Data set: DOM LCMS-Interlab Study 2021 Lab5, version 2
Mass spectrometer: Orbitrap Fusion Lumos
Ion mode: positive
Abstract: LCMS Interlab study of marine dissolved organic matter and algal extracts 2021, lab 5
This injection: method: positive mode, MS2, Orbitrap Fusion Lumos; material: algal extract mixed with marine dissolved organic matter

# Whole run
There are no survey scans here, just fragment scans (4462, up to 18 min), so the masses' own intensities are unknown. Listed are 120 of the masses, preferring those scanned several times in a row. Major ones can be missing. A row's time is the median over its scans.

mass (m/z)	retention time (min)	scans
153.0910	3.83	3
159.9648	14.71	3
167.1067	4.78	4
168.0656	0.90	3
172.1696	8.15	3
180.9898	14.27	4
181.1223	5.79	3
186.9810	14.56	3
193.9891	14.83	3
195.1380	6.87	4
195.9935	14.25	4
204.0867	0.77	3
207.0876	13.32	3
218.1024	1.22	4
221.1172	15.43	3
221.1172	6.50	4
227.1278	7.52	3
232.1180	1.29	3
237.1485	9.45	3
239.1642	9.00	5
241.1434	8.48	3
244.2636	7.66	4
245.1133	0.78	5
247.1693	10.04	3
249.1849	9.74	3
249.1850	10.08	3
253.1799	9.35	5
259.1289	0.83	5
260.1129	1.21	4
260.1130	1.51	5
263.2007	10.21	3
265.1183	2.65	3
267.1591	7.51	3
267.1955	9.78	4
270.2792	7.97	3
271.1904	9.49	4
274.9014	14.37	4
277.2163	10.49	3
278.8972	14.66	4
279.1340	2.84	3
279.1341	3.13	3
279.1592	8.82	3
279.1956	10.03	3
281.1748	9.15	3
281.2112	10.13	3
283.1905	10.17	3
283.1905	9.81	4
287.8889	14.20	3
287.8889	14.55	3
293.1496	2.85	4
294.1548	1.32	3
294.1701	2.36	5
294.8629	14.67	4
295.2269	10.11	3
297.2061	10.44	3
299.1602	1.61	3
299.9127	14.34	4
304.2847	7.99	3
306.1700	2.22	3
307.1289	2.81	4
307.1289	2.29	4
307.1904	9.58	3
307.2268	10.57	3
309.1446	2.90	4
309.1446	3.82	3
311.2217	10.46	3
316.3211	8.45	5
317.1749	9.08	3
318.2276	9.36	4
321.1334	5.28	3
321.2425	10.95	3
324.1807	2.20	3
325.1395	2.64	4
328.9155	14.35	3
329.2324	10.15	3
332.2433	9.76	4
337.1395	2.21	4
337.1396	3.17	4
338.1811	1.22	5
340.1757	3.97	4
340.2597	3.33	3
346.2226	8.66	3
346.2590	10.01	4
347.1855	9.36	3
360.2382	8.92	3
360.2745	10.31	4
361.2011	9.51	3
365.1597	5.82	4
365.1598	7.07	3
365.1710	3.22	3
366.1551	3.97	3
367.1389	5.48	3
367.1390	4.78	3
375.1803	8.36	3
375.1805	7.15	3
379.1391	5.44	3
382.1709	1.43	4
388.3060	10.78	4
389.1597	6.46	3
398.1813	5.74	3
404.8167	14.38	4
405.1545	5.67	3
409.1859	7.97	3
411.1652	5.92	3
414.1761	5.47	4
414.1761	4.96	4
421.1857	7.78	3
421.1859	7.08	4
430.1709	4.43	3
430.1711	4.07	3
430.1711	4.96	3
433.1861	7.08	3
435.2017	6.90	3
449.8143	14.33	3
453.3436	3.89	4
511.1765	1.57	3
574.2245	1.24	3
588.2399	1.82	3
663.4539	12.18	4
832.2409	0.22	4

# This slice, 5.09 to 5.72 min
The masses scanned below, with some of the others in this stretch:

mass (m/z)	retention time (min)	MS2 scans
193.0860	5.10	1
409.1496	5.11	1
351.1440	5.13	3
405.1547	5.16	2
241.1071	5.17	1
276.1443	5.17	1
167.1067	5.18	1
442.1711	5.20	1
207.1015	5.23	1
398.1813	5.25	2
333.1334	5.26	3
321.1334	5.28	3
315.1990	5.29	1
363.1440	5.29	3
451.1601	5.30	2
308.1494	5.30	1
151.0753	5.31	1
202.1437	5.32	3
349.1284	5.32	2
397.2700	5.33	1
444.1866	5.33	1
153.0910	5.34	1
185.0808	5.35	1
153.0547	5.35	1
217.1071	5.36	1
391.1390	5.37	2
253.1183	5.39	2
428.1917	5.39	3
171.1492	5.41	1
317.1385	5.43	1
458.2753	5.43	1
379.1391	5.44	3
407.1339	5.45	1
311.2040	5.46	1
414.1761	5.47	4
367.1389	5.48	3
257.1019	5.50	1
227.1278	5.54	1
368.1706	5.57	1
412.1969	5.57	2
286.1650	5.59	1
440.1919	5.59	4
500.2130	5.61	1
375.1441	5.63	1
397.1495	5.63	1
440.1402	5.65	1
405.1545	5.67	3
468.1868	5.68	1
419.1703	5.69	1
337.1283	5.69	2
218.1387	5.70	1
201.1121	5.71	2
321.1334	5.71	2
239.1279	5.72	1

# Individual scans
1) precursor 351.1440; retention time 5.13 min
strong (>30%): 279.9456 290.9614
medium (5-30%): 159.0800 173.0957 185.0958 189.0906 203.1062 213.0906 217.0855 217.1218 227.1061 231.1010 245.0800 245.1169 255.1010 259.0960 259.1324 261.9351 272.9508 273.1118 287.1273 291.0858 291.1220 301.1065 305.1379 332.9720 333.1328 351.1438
Likely formula C18H22O7 ([M+H]+, ion C18H23O7+).
Assigned peaks: 351.1438 C18H23O7+ precursor | 333.1328 C18H21O6+ | 305.1379 C17H21O5+ | 301.1065 C17H17O5+ | 291.1220 C16H19O5+ | 291.0858 C15H15O6+ | 287.1273 C17H19O4+ | 273.1118 C16H17O4+ | 259.1324 C16H19O3+ | 259.0960 C15H15O4+ | 255.1010 C16H15O3+ | 245.1169 C15H17O3+ | 245.0800 C14H13O4+ | 231.1010 C14H15O3+ | 227.1061 C15H15O2+ | 217.1218 C14H17O2+ | 217.0855 C13H13O3+ | 213.0906 C14H13O2+ | 203.1062 C13H15O2+ | 189.0906 C12H13O2+ | 185.0958 C13H13O+ | 173.0957 C12H13O+ | 159.0800 C11H11O+

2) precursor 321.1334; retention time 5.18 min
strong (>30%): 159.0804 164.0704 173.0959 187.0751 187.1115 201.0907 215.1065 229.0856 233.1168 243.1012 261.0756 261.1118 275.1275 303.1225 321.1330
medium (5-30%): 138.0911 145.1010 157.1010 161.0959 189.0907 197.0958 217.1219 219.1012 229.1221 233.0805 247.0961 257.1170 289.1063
Composition C17H21O6+; not identified further.
Assigned peaks: 321.1330 C17H21O6+ precursor | 303.1225 C17H19O5+ | 289.1063 C16H17O5+ | 275.1275 C16H19O4+ | 261.1118 C15H17O4+ | 261.0756 C14H13O5+ | 257.1170 C16H17O3+ | 247.0961 C14H15O4+ | 243.1012 C15H15O3+ | 233.1168 C14H17O3+ | 233.0805 C13H13O4+ | 229.1221 C15H17O2+ | 229.0856 C14H13O3+ | 219.1012 C13H15O3+ | 217.1219 C14H17O2+ | 215.1065 C14H15O2+ | 201.0907 C13H13O2+ | 197.0958 C14H13O+ | 189.0907 C12H13O2+ | 187.1115 C13H15O+ | 187.0751 C12H11O2+ | 173.0959 C12H13O+ | 161.0959 C11H13O+ | 159.0804 C11H11O+ | 157.1010 C12H13+ | 145.1010 C11H13+

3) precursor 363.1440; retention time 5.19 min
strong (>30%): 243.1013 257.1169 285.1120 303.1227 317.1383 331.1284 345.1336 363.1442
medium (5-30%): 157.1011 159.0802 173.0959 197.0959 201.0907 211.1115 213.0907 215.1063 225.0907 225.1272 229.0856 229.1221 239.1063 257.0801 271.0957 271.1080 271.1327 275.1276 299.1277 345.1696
Likely formula C19H22O7 ([M+H]+, ion C19H23O7+).
Chance of each structure for C19H22O7 [M+H]+: Nagilactone C, CC(C)c1oc(=O)cc2c1C(O)C1OC(=O)C3(C)C(O)C4OC4C2(C)C13 (0.11) | not listed (0.89)
Assigned peaks: 363.1442 C19H23O7+ precursor | 317.1383 C18H21O5+ | 303.1227 C17H19O5+ | 299.1277 C18H19O4+ | 285.1120 C17H17O4+ | 275.1276 C16H19O4+ | 271.1327 C17H19O3+ | 271.0957 C16H15O4+ | 257.1169 C16H17O3+ | 257.0801 C15H13O4+ | 243.1013 C15H15O3+ | 239.1063 C16H15O2+ | 229.1221 C15H17O2+ | 229.0856 C14H13O3+ | 225.1272 C16H17O+ | 225.0907 C15H13O2+ | 215.1063 C14H15O2+ | 213.0907 C14H13O2+ | 211.1115 C15H15O+ | 201.0907 C13H13O2+ | 197.0959 C14H13O+ | 173.0959 C12H13O+ | 159.0802 C11H11O+ | 157.1011 C12H13+

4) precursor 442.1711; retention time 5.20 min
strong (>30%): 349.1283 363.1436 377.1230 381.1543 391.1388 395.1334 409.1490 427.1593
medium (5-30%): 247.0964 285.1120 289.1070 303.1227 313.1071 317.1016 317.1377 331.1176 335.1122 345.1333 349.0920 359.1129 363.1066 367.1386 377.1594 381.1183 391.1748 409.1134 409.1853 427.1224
Ion formula probably C20H28NO10+.
Assigned peaks: 395.1334 C19H23O9+ | 381.1543 C19H25O8+ | 381.1183 C18H21O9+ | 377.1230 C19H21O8+ | 367.1386 C18H23O8+ | 363.1436 C19H23O7+ | 363.1066 C18H19O8+ | 349.1283 C18H21O7+ | 349.0920 C17H17O8+ | 345.1333 C19H21O6+ | 335.1122 C17H19O7+ | 331.1176 C18H19O6+ | 317.1377 C18H21O5+ | 317.1016 C17H17O6+ | 313.1071 C18H17O5+ | 303.1227 C17H19O5+ | 289.1070 C16H17O5+ | 285.1120 C17H17O4+ | 247.0964 C14H15O4+

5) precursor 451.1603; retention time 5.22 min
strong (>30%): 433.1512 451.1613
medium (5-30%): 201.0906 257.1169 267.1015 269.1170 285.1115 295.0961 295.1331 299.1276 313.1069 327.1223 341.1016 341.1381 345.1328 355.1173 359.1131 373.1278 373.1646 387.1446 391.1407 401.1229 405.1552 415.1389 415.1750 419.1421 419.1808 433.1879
Composition C22H27O10+; not identified further.
Assigned peaks: 451.1613 C22H27O10+ precursor | 415.1389 C22H23O8+ | 401.1229 C21H21O8+ | 373.1646 C21H25O6+ | 373.1278 C20H21O7+ | 355.1173 C20H19O6+ | 345.1328 C19H21O6+ | 341.1381 C20H21O5+ | 341.1016 C19H17O6+ | 327.1223 C19H19O5+ | 313.1069 C18H17O5+ | 299.1276 C18H19O4+ | 295.1331 C19H19O3+ | 285.1115 C17H17O4+ | 269.1170 C17H17O3+ | 267.1015 C17H15O3+ | 257.1169 C16H17O3+ | 201.0906 C13H13O2+

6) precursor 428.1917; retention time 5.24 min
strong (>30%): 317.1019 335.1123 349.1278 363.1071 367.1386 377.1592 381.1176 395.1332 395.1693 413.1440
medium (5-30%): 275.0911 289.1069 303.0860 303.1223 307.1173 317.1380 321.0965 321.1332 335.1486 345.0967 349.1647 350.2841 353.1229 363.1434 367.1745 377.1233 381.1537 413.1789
Likely formula C20H26O9 ([M+NH4]+, ion C20H30NO9+).

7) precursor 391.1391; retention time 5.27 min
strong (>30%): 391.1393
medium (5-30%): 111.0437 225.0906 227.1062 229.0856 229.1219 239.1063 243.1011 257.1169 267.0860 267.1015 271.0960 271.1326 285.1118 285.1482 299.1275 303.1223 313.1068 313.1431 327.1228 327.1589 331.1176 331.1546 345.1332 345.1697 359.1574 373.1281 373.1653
Likely formula C20H22O8 ([M+H]+, ion C20H23O8+).
Chance of each structure for C20H22O8 [M+H]+: COC(=O)C(C)c1oc(=O)cc2c1CC1OC(=O)C3(C)C(O)C4OC4C2(C)C13 (0.22) | not listed (0.78)
Assigned peaks: 391.1393 C20H23O8+ precursor | 373.1281 C20H21O7+ | 345.1332 C19H21O6+ | 331.1176 C18H19O6+ | 327.1228 C19H19O5+ | 313.1431 C19H21O4+ | 313.1068 C18H17O5+ | 303.1223 C17H19O5+ | 299.1275 C18H19O4+ | 285.1482 C18H21O3+ | 285.1118 C17H17O4+ | 271.1326 C17H19O3+ | 271.0960 C16H15O4+ | 267.1015 C17H15O3+ | 267.0860 C13H15O6+ | 257.1169 C16H17O3+ | 243.1011 C15H15O3+ | 239.1063 C16H15O2+ | 229.1219 C15H17O2+ | 229.0856 C14H13O3+ | 227.1062 C15H15O2+ | 225.0906 C15H13O2+ | 111.0437 C6H7O2+

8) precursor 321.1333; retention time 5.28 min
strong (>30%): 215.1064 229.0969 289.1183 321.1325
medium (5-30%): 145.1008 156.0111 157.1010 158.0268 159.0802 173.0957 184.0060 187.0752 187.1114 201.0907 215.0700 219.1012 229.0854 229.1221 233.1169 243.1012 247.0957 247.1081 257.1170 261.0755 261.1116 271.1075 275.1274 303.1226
Likely formula C17H20O6 ([M+H]+, ion C17H21O6+).
Assigned peaks: 321.1325 C17H21O6+ precursor | 303.1226 C17H19O5+ | 275.1274 C16H19O4+ | 261.1116 C15H17O4+ | 261.0755 C14H13O5+ | 257.1170 C16H17O3+ | 247.0957 C14H15O4+ | 243.1012 C15H15O3+ | 233.1169 C14H17O3+ | 229.1221 C15H17O2+ | 229.0854 C14H13O3+ | 219.1012 C13H15O3+ | 215.1064 C14H15O2+ | 215.0700 C13H11O3+ | 201.0907 C13H13O2+ | 187.1114 C13H15O+ | 187.0752 C12H11O2+ | 173.0957 C12H13O+ | 159.0802 C11H11O+ | 157.1010 C12H13+ | 145.1008 C11H13+

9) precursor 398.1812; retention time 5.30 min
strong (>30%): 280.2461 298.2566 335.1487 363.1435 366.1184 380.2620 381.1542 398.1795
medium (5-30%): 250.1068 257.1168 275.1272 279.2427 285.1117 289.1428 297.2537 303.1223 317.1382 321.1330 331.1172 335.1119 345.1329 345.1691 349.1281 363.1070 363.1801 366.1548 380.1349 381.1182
Composition C19H28NO8+; not identified further.
Assigned peaks: 398.1795 C19H28NO8+ precursor | 381.1542 C19H25O8+ | 366.1548 C18H24NO7+ | 363.1435 C19H23O7+ | 349.1281 C18H21O7+ | 345.1329 C19H21O6+ | 335.1487 C18H23O6+ | 335.1119 C17H19O7+ | 331.1172 C18H19O6+ | 321.1330 C17H21O6+ | 317.1382 C18H21O5+ | 303.1223 C17H19O5+ | 289.1428 C17H21O4+ | 285.1117 C17H17O4+ | 275.1272 C16H19O4+ | 257.1168 C16H17O3+ | 250.1068 C13H16NO4+

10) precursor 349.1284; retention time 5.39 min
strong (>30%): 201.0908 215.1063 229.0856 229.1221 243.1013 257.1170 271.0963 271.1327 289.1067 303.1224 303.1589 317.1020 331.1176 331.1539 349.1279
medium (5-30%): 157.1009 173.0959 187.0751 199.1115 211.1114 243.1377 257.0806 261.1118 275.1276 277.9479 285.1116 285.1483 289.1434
Composition C18H21O7+; not identified further.
Assigned peaks: 349.1279 C18H21O7+ precursor | 331.1176 C18H19O6+ | 317.1020 C17H17O6+ | 303.1224 C17H19O5+ | 289.1067 C16H17O5+ | 285.1116 C17H17O4+ | 275.1276 C16H19O4+ | 271.1327 C17H19O3+ | 271.0963 C16H15O4+ | 261.1118 C15H17O4+ | 257.1170 C16H17O3+ | 257.0806 C15H13O4+ | 243.1377 C16H19O2+ | 243.1013 C15H15O3+ | 229.1221 C15H17O2+ | 229.0856 C14H13O3+ | 215.1063 C14H15O2+ | 211.1114 C15H15O+ | 201.0908 C13H13O2+ | 199.1115 C14H15O+ | 187.0751 C12H11O2+ | 173.0959 C12H13O+ | 157.1009 C12H13+

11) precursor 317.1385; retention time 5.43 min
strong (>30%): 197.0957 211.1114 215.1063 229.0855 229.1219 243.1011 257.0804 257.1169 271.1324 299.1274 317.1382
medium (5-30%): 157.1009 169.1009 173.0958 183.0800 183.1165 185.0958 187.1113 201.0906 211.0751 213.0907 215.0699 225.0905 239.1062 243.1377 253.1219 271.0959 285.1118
Composition C18H21O5+; not identified further.
Assigned peaks: 317.1382 C18H21O5+ precursor | 299.1274 C18H19O4+ | 285.1118 C17H17O4+ | 271.1324 C17H19O3+ | 271.0959 C16H15O4+ | 257.1169 C16H17O3+ | 257.0804 C15H13O4+ | 253.1219 C17H17O2+ | 243.1377 C16H19O2+ | 243.1011 C15H15O3+ | 239.1062 C16H15O2+ | 229.1219 C15H17O2+ | 229.0855 C14H13O3+ | 225.0905 C15H13O2+ | 215.1063 C14H15O2+ | 215.0699 C13H11O3+ | 213.0907 C14H13O2+ | 211.1114 C15H15O+ | 211.0751 C14H11O2+ | 201.0906 C13H13O2+ | 197.0957 C14H13O+ | 187.1113 C13H15O+ | 185.0958 C13H13O+ | 183.1165 C14H15+ | 183.0800 C13H11O+ | 173.0958 C12H13O+ | 169.1009 C13H13+ | 157.1009 C12H13+

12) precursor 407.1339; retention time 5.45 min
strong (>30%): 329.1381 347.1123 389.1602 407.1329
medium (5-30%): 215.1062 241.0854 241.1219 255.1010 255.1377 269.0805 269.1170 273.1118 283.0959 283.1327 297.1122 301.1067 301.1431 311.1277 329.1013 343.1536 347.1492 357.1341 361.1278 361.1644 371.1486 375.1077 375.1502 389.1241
Likely formula C20H22O9 ([M+H]+, ion C20H23O9+). A better scan would help confirm this.
Assigned peaks: 407.1329 C20H23O9+ precursor | 375.1077 C19H19O8+ | 361.1278 C19H21O7+ | 347.1123 C18H19O7+ | 329.1381 C19H21O5+ | 329.1013 C18H17O6+ | 311.1277 C19H19O4+ | 301.1431 C18H21O4+ | 301.1067 C17H17O5+ | 297.1122 C18H17O4+ | 283.1327 C18H19O3+ | 283.0959 C17H15O4+ | 273.1118 C16H17O4+ | 269.1170 C17H17O3+ | 269.0805 C16H13O4+ | 255.1377 C17H19O2+ | 255.1010 C16H15O3+ | 241.1219 C16H17O2+ | 241.0854 C15H13O3+ | 215.1062 C14H15O2+

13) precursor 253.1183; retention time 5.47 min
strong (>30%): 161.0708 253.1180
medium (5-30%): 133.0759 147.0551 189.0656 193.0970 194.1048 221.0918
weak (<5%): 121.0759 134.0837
Composition C12H17N2O4+; not identified further.
Assigned peaks: 253.1180 C12H17N2O4+ precursor | 221.0918 C11H13N2O3+ | 194.1048 C10H14N2O2+• | 193.0970 C10H13N2O2+ | 189.0656 C10H9N2O2+ | 161.0708 C9H9N2O+ | 147.0551 C8H7N2O+ | 133.0759 C8H9N2+ | 121.0759 C7H9N2+

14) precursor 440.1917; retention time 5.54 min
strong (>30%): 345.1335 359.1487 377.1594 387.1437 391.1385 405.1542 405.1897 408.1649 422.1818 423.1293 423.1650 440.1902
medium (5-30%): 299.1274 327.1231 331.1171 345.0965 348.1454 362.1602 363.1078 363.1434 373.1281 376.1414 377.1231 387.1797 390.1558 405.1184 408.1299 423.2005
Composition C21H30NO9+; not identified further.
Assigned peaks: 440.1902 C21H30NO9+ precursor | 423.1650 C21H27O9+ | 408.1649 C20H26NO8+ | 405.1542 C21H25O8+ | 391.1385 C20H23O8+ | 387.1437 C21H23O7+ | 377.1594 C20H25O7+ | 377.1231 C19H21O8+ | 373.1281 C20H21O7+ | 363.1434 C19H23O7+ | 359.1487 C20H23O6+ | 345.1335 C19H21O6+ | 345.0965 C18H17O7+ | 331.1171 C18H19O6+ | 299.1274 C18H19O4+

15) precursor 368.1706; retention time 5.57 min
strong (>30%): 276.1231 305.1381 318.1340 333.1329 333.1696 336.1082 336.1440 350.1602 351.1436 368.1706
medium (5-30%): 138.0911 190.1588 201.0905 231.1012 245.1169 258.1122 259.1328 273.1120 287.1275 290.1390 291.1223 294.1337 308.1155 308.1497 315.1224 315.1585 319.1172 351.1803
Composition C18H26NO7+; not identified further.
Assigned peaks: 368.1706 C18H26NO7+ precursor | 351.1436 C18H23O7+ | 336.1440 C17H22NO6+ | 333.1329 C18H21O6+ | 319.1172 C17H19O6+ | 315.1224 C18H19O5+ | 305.1381 C17H21O5+ | 294.1337 C15H20NO5+ | 291.1223 C16H19O5+ | 290.1390 C16H20NO4+ | 287.1275 C17H19O4+ | 276.1231 C15H18NO4+ | 273.1120 C16H17O4+ | 259.1328 C16H19O3+ | 258.1122 C15H16NO3+ | 245.1169 C15H17O3+ | 231.1012 C14H15O3+ | 201.0905 C13H13O2+ | 190.1588 C13H20N+

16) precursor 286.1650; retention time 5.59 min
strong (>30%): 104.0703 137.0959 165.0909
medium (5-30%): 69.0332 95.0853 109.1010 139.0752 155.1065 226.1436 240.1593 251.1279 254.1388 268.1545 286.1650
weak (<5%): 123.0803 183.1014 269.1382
Composition C14H24NO5+; not identified further.
Assigned peaks: 286.1650 C14H24NO5+ precursor | 269.1382 C14H21O5+ | 268.1545 C14H22NO4+ | 254.1388 C13H20NO4+ | 251.1279 C14H19O4+ | 240.1593 C13H22NO3+ | 226.1436 C12H20NO3+ | 183.1014 C10H15O3+ | 165.0909 C10H13O2+ | 155.1065 C9H15O2+ | 139.0752 C8H11O2+ | 137.0959 C9H13O+ | 123.0803 C8H11O+ | 109.1010 C8H13+ | 104.0703 C4H10NO2+ | 95.0853 C7H11+ | 69.0332 C4H5O+

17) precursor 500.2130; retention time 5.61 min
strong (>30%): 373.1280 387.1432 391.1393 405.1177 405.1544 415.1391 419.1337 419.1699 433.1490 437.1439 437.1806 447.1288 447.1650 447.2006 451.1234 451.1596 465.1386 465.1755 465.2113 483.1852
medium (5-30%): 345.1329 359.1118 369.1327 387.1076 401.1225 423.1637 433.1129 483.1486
Likely formula C23H30O11 ([M+NH4]+, ion C23H34NO11+).
Assigned peaks: 483.1852 C23H31O11+ | 465.1755 C23H29O10+ | 451.1596 C22H27O10+ | 447.1650 C23H27O9+ | 437.1806 C22H29O9+ | 437.1439 C21H25O10+ | 433.1490 C22H25O9+ | 423.1637 C21H27O9+ | 419.1699 C22H27O8+ | 419.1337 C21H23O9+ | 405.1544 C21H25O8+ | 405.1177 C20H21O9+ | 401.1225 C21H21O8+ | 387.1432 C21H23O7+ | 387.1076 C20H19O8+ | 373.1280 C20H21O7+ | 369.1327 C21H21O6+

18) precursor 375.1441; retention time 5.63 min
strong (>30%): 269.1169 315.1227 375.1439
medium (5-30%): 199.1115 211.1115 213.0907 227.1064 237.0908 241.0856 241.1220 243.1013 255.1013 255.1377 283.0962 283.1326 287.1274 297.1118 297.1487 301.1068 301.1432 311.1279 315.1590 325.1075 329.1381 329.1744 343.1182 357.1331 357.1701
Composition C20H23O7+; not identified further.
Assigned peaks: 375.1439 C20H23O7+ precursor | 357.1331 C20H21O6+ | 329.1381 C19H21O5+ | 315.1227 C18H19O5+ | 311.1279 C19H19O4+ | 301.1432 C18H21O4+ | 301.1068 C17H17O5+ | 297.1487 C19H21O3+ | 297.1118 C18H17O4+ | 287.1274 C17H19O4+ | 283.1326 C18H19O3+ | 283.0962 C17H15O4+ | 269.1169 C17H17O3+ | 255.1377 C17H19O2+ | 255.1013 C16H15O3+ | 243.1013 C15H15O3+ | 241.1220 C16H17O2+ | 241.0856 C15H13O3+ | 237.0908 C16H13O2+ | 227.1064 C15H15O2+ | 213.0907 C14H13O2+ | 211.1115 C15H15O+ | 199.1115 C14H15O+

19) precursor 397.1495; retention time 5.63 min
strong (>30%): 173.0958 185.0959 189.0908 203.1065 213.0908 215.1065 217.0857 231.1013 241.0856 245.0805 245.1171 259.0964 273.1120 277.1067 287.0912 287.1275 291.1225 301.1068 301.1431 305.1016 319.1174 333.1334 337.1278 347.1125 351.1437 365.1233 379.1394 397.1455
Composition C19H25O9+; not identified further.
Assigned peaks: 397.1455 C19H25O9+ precursor | 365.1233 C18H21O8+ | 351.1437 C18H23O7+ | 347.1125 C18H19O7+ | 337.1278 C17H21O7+ | 333.1334 C18H21O6+ | 319.1174 C17H19O6+ | 305.1016 C16H17O6+ | 301.1431 C18H21O4+ | 301.1068 C17H17O5+ | 291.1225 C16H19O5+ | 287.1275 C17H19O4+ | 287.0912 C16H15O5+ | 277.1067 C15H17O5+ | 273.1120 C16H17O4+ | 259.0964 C15H15O4+ | 245.1171 C15H17O3+ | 245.0805 C14H13O4+ | 231.1013 C14H15O3+ | 217.0857 C13H13O3+ | 215.1065 C14H15O2+ | 213.0908 C14H13O2+ | 203.1065 C13H15O2+ | 189.0908 C12H13O2+ | 185.0959 C13H13O+ | 173.0958 C12H13O+

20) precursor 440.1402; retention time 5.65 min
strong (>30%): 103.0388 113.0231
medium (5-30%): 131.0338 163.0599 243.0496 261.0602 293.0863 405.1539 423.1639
Likely formula C16H22O13 ([M+NH4]+, ion C16H26NO13+).
Assigned peaks: 293.0863 C11H17O9+ | 261.0602 C10H13O8+ | 243.0496 C10H11O7+ | 163.0599 C6H11O5+ | 131.0338 C5H7O4+ | 113.0231 C5H5O3+ | 103.0388 C4H7O3+

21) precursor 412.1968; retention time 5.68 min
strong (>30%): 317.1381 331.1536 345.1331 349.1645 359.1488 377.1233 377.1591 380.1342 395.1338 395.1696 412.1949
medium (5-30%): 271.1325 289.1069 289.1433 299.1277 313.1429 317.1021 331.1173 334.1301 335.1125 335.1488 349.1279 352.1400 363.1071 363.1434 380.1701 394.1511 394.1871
Likely formula C20H26O8 ([M+NH4]+, ion C20H30NO8+).
Assigned peaks: 412.1949 C20H30NO8+ precursor | 395.1696 C20H27O8+ | 380.1701 C19H26NO7+ | 377.1591 C20H25O7+ | 363.1434 C19H23O7+ | 359.1488 C20H23O6+ | 349.1645 C19H25O6+ | 349.1279 C18H21O7+ | 345.1331 C19H21O6+ | 335.1488 C18H23O6+ | 335.1125 C17H19O7+ | 331.1536 C19H23O5+ | 331.1173 C18H19O6+ | 317.1381 C18H21O5+ | 317.1021 C17H17O6+ | 313.1429 C19H21O4+ | 299.1277 C18H19O4+ | 289.1433 C17H21O4+ | 271.1325 C17H19O3+

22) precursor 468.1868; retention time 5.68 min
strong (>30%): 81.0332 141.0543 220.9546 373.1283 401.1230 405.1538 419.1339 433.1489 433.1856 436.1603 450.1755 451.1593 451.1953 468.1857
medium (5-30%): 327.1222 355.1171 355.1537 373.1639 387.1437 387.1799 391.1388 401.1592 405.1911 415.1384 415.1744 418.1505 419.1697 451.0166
Composition C22H30NO10+; not identified further.
Assigned peaks: 468.1857 C22H30NO10+ precursor | 451.1593 C22H27O10+ | 450.1755 C22H28NO9+ | 436.1603 C21H26NO9+ | 433.1489 C22H25O9+ | 419.1339 C21H23O9+ | 415.1384 C22H23O8+ | 405.1538 C21H25O8+ | 401.1230 C21H21O8+ | 391.1388 C20H23O8+ | 387.1437 C21H23O7+ | 373.1639 C21H25O6+ | 373.1283 C20H21O7+ | 355.1537 C21H23O5+ | 355.1171 C20H19O6+ | 327.1222 C19H19O5+ | 141.0543 C7H9O3+ | 81.0332 C5H5O+

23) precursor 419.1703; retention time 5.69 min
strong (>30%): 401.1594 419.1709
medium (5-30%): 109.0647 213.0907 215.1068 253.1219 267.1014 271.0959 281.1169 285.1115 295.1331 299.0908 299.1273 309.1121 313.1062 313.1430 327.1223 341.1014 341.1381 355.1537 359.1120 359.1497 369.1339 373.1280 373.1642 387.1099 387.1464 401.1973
Ion formula probably C22H27O8+. Possibly formed in the source.
Assigned peaks: 419.1709 C22H27O8+ precursor | 401.1594 C22H25O7+ | 373.1642 C21H25O6+ | 373.1280 C20H21O7+ | 359.1120 C19H19O7+ | 355.1537 C21H23O5+ | 341.1381 C20H21O5+ | 341.1014 C19H17O6+ | 327.1223 C19H19O5+ | 313.1430 C19H21O4+ | 313.1062 C18H17O5+ | 309.1121 C19H17O4+ | 299.1273 C18H19O4+ | 299.0908 C17H15O5+ | 295.1331 C19H19O3+ | 285.1115 C17H17O4+ | 281.1169 C18H17O3+ | 271.0959 C16H15O4+ | 267.1014 C17H15O3+ | 253.1219 C17H17O2+ | 215.1068 C14H15O2+ | 213.0907 C14H13O2+ | 109.0647 C7H9O+

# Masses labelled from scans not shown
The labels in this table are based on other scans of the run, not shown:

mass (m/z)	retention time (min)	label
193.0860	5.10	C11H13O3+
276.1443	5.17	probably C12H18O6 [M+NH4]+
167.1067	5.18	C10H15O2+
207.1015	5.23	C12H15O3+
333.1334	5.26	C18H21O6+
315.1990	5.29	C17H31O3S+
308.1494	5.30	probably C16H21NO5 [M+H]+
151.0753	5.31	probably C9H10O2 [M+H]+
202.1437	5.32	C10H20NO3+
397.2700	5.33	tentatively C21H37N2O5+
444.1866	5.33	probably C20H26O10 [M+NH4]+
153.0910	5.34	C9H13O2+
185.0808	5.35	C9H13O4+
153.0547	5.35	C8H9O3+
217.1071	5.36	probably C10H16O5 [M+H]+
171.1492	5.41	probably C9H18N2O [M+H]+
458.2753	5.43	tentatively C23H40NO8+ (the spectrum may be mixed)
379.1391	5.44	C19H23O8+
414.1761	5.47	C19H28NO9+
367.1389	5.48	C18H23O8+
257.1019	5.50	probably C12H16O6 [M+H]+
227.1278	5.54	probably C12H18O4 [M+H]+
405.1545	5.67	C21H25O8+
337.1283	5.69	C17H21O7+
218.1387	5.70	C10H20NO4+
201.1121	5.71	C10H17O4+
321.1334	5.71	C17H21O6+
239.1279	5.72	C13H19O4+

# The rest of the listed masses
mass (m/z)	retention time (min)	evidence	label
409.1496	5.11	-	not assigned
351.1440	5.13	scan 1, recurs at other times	probably C18H22O7 [M+H]+ (perhaps background, or a peak's tail)
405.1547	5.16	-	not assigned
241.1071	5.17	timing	probably [M+H-H2O]+ of the molecule that gives 276.1443 (C12H18O6)
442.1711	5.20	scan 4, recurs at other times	tentatively C20H28NO10+ (perhaps background, or a peak's tail)
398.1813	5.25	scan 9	C19H28NO8+
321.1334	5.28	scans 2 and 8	probably C17H20O6 [M+H]+
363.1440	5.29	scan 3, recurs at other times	probably C19H22O7 [M+H]+ (perhaps background, or a peak's tail)
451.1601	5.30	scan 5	C22H27O10+
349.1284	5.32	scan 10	C18H21O7+
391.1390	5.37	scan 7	probably C20H22O8 [M+H]+
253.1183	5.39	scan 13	C12H17N2O4+
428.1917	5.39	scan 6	probably C20H26O9 [M+NH4]+
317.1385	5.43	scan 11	C18H21O5+
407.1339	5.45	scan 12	probably C20H22O9 [M+H]+
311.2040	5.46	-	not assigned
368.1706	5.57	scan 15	C18H26NO7+
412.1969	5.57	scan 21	probably C20H26O8 [M+NH4]+
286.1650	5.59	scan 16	C14H24NO5+
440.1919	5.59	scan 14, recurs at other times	C21H30NO9+ (perhaps background, or a peak's tail)
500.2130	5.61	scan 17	probably C23H30O11 [M+NH4]+
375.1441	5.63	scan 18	C20H23O7+
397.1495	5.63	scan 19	C19H25O9+
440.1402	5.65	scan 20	probably C16H22O13 [M+NH4]+
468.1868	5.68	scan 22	C22H30NO10+
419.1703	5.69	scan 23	tentatively C22H27O8+

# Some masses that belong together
- At 5.17 min, 2 masses probably come from one molecule, C12H18O6: 276.1443 [M+NH4]+ and 241.1071 [M+H-H2O]+.